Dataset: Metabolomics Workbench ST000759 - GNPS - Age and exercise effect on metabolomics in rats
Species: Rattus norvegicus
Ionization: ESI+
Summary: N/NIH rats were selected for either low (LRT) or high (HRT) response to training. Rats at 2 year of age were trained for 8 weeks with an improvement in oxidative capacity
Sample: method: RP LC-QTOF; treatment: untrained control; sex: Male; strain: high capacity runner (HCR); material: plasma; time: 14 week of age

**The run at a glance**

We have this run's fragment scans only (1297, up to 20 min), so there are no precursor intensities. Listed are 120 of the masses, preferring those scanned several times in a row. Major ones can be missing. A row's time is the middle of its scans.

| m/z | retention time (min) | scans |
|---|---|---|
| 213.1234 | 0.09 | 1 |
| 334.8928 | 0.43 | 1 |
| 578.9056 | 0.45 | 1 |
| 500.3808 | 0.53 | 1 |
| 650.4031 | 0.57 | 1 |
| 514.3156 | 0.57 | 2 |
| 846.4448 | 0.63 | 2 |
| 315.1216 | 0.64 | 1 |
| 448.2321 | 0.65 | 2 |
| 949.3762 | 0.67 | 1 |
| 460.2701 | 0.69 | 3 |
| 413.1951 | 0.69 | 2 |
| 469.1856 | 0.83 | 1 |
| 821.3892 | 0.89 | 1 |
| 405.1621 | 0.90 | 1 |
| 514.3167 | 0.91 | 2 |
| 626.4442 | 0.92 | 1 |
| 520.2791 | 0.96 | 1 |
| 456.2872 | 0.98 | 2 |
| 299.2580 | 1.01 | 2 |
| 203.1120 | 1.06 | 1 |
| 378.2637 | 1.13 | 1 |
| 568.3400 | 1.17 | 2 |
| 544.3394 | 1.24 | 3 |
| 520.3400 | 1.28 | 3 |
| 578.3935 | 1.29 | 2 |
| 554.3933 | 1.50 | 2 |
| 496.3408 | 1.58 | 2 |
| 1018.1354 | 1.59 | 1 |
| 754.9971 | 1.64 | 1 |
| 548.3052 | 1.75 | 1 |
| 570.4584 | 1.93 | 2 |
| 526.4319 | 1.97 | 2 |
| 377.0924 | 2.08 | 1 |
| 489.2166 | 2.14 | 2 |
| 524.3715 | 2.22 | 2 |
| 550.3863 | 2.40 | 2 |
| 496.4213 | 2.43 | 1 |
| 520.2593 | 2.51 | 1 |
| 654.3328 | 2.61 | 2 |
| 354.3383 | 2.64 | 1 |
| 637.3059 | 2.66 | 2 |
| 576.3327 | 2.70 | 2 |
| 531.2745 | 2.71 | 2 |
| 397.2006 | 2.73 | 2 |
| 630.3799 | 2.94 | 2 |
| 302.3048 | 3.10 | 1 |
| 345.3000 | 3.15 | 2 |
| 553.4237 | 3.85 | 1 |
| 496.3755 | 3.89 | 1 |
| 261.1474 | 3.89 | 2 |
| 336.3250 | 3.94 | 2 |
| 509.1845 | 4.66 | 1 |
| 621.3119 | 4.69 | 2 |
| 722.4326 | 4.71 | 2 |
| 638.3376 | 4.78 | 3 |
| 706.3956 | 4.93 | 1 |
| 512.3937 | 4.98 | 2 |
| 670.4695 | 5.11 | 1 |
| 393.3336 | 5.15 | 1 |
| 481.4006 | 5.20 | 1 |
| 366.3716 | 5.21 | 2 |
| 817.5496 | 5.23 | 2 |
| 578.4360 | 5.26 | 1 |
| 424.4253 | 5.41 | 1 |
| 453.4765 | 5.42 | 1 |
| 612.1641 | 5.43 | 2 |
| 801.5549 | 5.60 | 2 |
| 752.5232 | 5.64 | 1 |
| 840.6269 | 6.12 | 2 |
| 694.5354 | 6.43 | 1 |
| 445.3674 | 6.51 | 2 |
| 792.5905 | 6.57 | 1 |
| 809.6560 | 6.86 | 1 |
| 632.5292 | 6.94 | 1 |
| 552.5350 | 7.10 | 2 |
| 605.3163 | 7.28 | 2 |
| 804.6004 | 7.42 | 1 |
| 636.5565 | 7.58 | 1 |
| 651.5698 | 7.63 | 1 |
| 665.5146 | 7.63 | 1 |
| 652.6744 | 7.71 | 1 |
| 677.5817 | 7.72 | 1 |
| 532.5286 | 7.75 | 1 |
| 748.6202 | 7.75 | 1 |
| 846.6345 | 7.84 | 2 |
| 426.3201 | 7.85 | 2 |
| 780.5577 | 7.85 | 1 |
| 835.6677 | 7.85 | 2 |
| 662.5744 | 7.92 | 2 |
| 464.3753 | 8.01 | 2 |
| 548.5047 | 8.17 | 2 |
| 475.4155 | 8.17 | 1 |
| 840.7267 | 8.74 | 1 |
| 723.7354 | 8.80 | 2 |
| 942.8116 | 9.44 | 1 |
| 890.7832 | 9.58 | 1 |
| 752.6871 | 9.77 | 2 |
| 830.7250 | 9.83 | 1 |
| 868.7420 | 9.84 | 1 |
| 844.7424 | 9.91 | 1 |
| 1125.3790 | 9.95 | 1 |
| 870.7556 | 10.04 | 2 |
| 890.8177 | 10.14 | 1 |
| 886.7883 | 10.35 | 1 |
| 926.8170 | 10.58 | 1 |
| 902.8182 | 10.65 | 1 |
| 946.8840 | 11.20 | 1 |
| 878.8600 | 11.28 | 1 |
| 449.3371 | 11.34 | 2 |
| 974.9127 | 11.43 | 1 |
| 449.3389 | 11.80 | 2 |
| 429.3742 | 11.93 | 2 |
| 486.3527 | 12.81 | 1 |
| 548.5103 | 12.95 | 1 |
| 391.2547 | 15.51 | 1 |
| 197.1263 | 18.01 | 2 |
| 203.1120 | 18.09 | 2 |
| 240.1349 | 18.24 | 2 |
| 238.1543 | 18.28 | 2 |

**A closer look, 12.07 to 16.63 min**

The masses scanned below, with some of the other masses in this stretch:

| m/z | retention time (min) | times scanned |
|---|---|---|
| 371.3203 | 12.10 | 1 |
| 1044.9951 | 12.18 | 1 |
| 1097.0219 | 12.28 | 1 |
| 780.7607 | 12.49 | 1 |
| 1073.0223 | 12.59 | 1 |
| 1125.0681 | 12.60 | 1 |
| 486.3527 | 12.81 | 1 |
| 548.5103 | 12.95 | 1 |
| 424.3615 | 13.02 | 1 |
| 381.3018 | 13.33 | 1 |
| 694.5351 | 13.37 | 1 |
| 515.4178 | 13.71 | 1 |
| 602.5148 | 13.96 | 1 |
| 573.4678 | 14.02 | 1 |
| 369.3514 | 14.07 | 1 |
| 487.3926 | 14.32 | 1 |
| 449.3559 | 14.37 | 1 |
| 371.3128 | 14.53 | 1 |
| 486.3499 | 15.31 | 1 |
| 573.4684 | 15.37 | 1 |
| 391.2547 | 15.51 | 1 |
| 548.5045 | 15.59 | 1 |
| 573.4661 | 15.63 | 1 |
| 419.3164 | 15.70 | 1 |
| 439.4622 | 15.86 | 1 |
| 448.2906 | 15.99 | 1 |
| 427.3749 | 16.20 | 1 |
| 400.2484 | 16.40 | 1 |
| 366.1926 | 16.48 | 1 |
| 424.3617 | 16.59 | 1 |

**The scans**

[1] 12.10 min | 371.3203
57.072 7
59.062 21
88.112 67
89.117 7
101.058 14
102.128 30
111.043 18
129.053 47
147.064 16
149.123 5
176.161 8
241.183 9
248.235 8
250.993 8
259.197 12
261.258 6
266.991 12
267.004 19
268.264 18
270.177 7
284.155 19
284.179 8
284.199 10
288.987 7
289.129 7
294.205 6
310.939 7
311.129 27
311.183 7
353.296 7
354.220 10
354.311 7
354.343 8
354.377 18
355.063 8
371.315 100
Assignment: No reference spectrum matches. No formula scored well. Fragments with one fitting formula: 102.128 C6H16N+, 88.112 C5H14N+.

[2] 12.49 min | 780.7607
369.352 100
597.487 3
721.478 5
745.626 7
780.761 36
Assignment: Likely the lipid CE 26:1 (C53H94O2, [M+NH4]+).
Peak assignments:
- 369.352 C27H45+
- 780.761 precursor

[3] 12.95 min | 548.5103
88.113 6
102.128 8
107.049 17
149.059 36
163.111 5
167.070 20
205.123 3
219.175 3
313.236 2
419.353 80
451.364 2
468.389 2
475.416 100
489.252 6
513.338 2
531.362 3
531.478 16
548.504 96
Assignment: Likely Irganox 1076, CCCCCCCCCCCCCCCCCCOC(=O)CCc1cc(C(C)(C)C)c(O)c(C(C)(C)C)c1 or a close isomer (C35H62O3, [M+NH4]+). Class: Fatty Acyls.
Peak assignments:
- 107.049 C7H7O+
- 149.059 C9H9O2+
- 163.111 C11H15O+
- 167.070 C9H11O3+
- 419.353 C27H47O3+ (C8H19N lost)
- 475.416 C31H55O3+ (C4H11N lost)
- 531.478 C35H63O3+ (NH3 lost)
- 548.504 precursor
Candidates for C35H62O3 [M+NH4]+, with the chance of each:
- Irganox 1076, CCCCCCCCCCCCCCCCCCOC(=O)CCc1cc(C(C)(C)C)c(O)c(C(C)(C)C)c1 (41%)
- something else (59%)

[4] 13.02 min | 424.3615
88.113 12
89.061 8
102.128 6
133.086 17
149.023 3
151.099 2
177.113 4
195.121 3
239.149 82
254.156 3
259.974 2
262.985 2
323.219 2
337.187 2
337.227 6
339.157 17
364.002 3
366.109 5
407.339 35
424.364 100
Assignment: [M+NH4]+ of C22H46O6: Laureth-5, CCCCCCCCCCCCOCCOCCOCCOCCOCCO, or an isomer much like it. Class: Organooxygen compounds.
Peak assignments:
- 239.149 C10H23O6+ (C12H27N lost)
- 407.339 C22H47O6+ (NH3 lost)
- 424.364 precursor
Candidates for C22H46O6 [M+NH4]+, with the chance of each:
- Laureth-5, CCCCCCCCCCCCOCCOCCOCCOCCOCCO (37%)
- CCCCCCCCCCC(C)OCCOCCOCCOCCOCCO (4%)
- something else (59%)

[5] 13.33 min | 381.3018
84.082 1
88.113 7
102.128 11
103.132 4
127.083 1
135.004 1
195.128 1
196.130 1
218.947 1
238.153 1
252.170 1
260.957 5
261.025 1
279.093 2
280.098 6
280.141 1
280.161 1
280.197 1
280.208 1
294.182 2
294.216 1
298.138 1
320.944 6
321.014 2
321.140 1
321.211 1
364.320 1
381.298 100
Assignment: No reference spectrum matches. No formula scored well. Fragments with one fitting formula: 102.128 C6H16N+, 88.113 C5H14N+, 84.082 C5H10N+.

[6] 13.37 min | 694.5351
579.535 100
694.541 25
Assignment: Ion formula probably C37H77NO8P+.

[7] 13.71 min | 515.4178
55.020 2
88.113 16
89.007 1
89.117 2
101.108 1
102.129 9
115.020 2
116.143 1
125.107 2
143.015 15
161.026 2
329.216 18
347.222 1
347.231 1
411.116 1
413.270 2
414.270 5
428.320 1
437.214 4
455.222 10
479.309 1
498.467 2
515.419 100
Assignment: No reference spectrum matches. No formula scored well. Fragments with one fitting formula: 125.107 C7H13N2+, 102.129 C6H16N+, 88.113 C5H14N+.

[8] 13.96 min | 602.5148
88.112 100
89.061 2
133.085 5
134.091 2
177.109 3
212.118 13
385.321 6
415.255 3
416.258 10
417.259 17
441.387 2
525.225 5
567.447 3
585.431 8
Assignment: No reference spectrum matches. Formula candidates: C38H68NO4+ 0.46. Fragments with one fitting formula: 88.112 C5H14N+.

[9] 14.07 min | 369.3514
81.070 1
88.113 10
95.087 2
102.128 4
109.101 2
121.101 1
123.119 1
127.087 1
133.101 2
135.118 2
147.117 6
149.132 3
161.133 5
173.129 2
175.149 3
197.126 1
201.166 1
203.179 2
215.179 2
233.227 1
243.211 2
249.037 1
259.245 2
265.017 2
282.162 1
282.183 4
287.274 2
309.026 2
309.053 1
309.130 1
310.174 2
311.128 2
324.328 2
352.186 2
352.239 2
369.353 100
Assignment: Ion formula probably C27H45+.

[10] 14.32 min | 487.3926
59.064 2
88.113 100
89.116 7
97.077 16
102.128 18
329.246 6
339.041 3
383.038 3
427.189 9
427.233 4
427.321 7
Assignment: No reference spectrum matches. Formula candidates: C30H51N2O3+ 0.15. Fragments with one fitting formula: 102.128 C6H16N+, 97.077 C5H9N2+, 88.113 C5H14N+.

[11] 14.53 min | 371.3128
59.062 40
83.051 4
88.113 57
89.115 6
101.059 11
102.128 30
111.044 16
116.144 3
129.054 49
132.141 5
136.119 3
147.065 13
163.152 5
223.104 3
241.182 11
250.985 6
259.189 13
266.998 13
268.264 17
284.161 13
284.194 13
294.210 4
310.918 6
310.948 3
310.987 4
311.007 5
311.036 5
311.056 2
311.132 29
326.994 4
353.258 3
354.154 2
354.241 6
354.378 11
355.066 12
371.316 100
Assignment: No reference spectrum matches. No formula scored well. Fragments with one fitting formula: 116.144 C7H18N+, 102.128 C6H16N+, 88.113 C5H14N+.

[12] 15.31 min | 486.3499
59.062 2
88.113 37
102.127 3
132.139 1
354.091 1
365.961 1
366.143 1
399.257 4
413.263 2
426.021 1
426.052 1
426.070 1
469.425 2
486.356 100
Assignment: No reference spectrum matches. No formula scored well. Fragments with one fitting formula: 102.127 C6H16N+, 88.113 C5H14N+.

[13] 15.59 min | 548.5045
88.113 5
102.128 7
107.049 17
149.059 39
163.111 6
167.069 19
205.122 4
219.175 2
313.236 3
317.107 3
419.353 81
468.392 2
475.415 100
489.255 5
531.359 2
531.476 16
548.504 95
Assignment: Likely Irganox 1076, CCCCCCCCCCCCCCCCCCOC(=O)CCc1cc(C(C)(C)C)c(O)c(C(C)(C)C)c1 or a close isomer (C35H62O3, [M+NH4]+). Class: Fatty Acyls.
Peak assignments:
- 107.049 C7H7O+
- 149.059 C9H9O2+
- 163.111 C11H15O+
- 167.069 C9H11O3+
- 419.353 C27H47O3+ (C8H19N lost)
- 475.415 C31H55O3+ (C4H11N lost)
- 531.476 C35H63O3+ (NH3 lost)
- 548.504 precursor
Candidates for C35H62O3 [M+NH4]+, with the chance of each:
- Irganox 1076, CCCCCCCCCCCCCCCCCCOC(=O)CCc1cc(C(C)(C)C)c(O)c(C(C)(C)C)c1 (38%)
- octadecyl 3-(2,3-ditert-butyl-4-hydroxyphenyl)propanoate, CCCCCCCCCCCCCCCCCCOC(=O)CCc1ccc(O)c(C(C)(C)C)c1C(C)(C)C (3%)
- something else (59%)

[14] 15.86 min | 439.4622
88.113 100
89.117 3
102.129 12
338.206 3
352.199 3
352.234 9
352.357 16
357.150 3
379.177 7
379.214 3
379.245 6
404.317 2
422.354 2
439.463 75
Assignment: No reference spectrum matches. Formula candidates: C28H59N2O+ 0.22. Fragments with one fitting formula: 102.129 C6H16N+, 88.113 C5H14N+.

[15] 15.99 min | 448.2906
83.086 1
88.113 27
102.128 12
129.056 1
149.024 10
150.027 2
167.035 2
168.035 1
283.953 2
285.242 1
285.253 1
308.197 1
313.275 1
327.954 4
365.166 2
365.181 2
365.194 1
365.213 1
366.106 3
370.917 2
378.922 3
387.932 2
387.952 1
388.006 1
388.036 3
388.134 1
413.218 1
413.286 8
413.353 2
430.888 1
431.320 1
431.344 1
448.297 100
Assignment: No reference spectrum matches. No formula scored well. Fragments with one fitting formula: 102.128 C6H16N+, 88.113 C5H14N+.

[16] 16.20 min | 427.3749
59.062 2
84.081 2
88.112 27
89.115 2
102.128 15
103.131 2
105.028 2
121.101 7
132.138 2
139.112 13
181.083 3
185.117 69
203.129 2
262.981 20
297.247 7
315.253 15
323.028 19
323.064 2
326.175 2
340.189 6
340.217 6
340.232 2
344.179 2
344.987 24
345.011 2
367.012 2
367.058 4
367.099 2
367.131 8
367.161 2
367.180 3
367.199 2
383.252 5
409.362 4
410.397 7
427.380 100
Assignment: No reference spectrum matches. No formula scored well. Fragments with one fitting formula: 121.101 C9H13+, 102.128 C6H16N+, 88.112 C5H14N+.

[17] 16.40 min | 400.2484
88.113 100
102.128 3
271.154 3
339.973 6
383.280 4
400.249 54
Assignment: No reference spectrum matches. Formula candidates: C24H34NO4+ 0.54. Fragments with one fitting formula: 88.113 C5H14N+.

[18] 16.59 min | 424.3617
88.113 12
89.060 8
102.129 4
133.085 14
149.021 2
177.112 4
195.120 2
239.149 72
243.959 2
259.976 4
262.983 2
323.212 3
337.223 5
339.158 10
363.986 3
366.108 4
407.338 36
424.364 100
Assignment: [M+NH4]+ of C22H46O6: Laureth-5, CCCCCCCCCCCCOCCOCCOCCOCCOCCO, or an isomer much like it.
Peak assignments:
- 239.149 C10H23O6+ (C12H27N lost)
- 407.338 C22H47O6+ (NH3 lost)
- 424.364 precursor
Candidates for C22H46O6 [M+NH4]+, with the chance of each:
- Laureth-5, CCCCCCCCCCCCOCCOCCOCCOCCOCCO (38%)
- CCCCCCCCCCC(C)OCCOCCOCCOCCOCCO (4%)
- something else (58%)

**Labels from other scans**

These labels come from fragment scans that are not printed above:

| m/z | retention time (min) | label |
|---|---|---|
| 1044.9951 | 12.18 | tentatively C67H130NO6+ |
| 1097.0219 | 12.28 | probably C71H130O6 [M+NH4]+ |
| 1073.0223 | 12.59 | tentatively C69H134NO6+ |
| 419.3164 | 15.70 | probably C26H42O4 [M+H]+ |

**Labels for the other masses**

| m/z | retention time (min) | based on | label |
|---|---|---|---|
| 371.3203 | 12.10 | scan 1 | unassigned |
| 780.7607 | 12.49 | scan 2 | likely CE 26:1, C53H94O2 [M+NH4]+ |
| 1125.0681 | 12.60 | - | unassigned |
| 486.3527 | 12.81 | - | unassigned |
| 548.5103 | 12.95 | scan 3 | likely Irganox 1076 or an isomer, C35H62O3 [M+NH4]+, usually a lab contaminant |
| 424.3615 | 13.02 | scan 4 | Laureth-5 or an isomer, C22H46O6 [M+NH4]+, usually a lab contaminant |
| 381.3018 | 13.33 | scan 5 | unassigned |
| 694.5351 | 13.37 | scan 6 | tentatively C37H77NO8P+ |
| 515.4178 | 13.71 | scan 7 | unassigned |
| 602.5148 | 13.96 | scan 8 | unassigned |
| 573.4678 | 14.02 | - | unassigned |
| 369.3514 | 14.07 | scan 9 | tentatively C27H45+ |
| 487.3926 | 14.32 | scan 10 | unassigned |
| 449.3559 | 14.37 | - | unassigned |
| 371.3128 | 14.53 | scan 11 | unassigned |
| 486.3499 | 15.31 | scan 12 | unassigned |
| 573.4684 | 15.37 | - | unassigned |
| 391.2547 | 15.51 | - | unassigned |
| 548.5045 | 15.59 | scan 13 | likely Irganox 1076 or an isomer, C35H62O3 [M+NH4]+, usually a lab contaminant |
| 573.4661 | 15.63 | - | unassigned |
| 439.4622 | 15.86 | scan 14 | unassigned |
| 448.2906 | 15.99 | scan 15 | unassigned |
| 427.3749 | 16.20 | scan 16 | unassigned |
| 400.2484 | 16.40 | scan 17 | unassigned |
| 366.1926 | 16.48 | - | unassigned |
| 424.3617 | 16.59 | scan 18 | Laureth-5 or an isomer, C22H46O6 [M+NH4]+, usually a lab contaminant |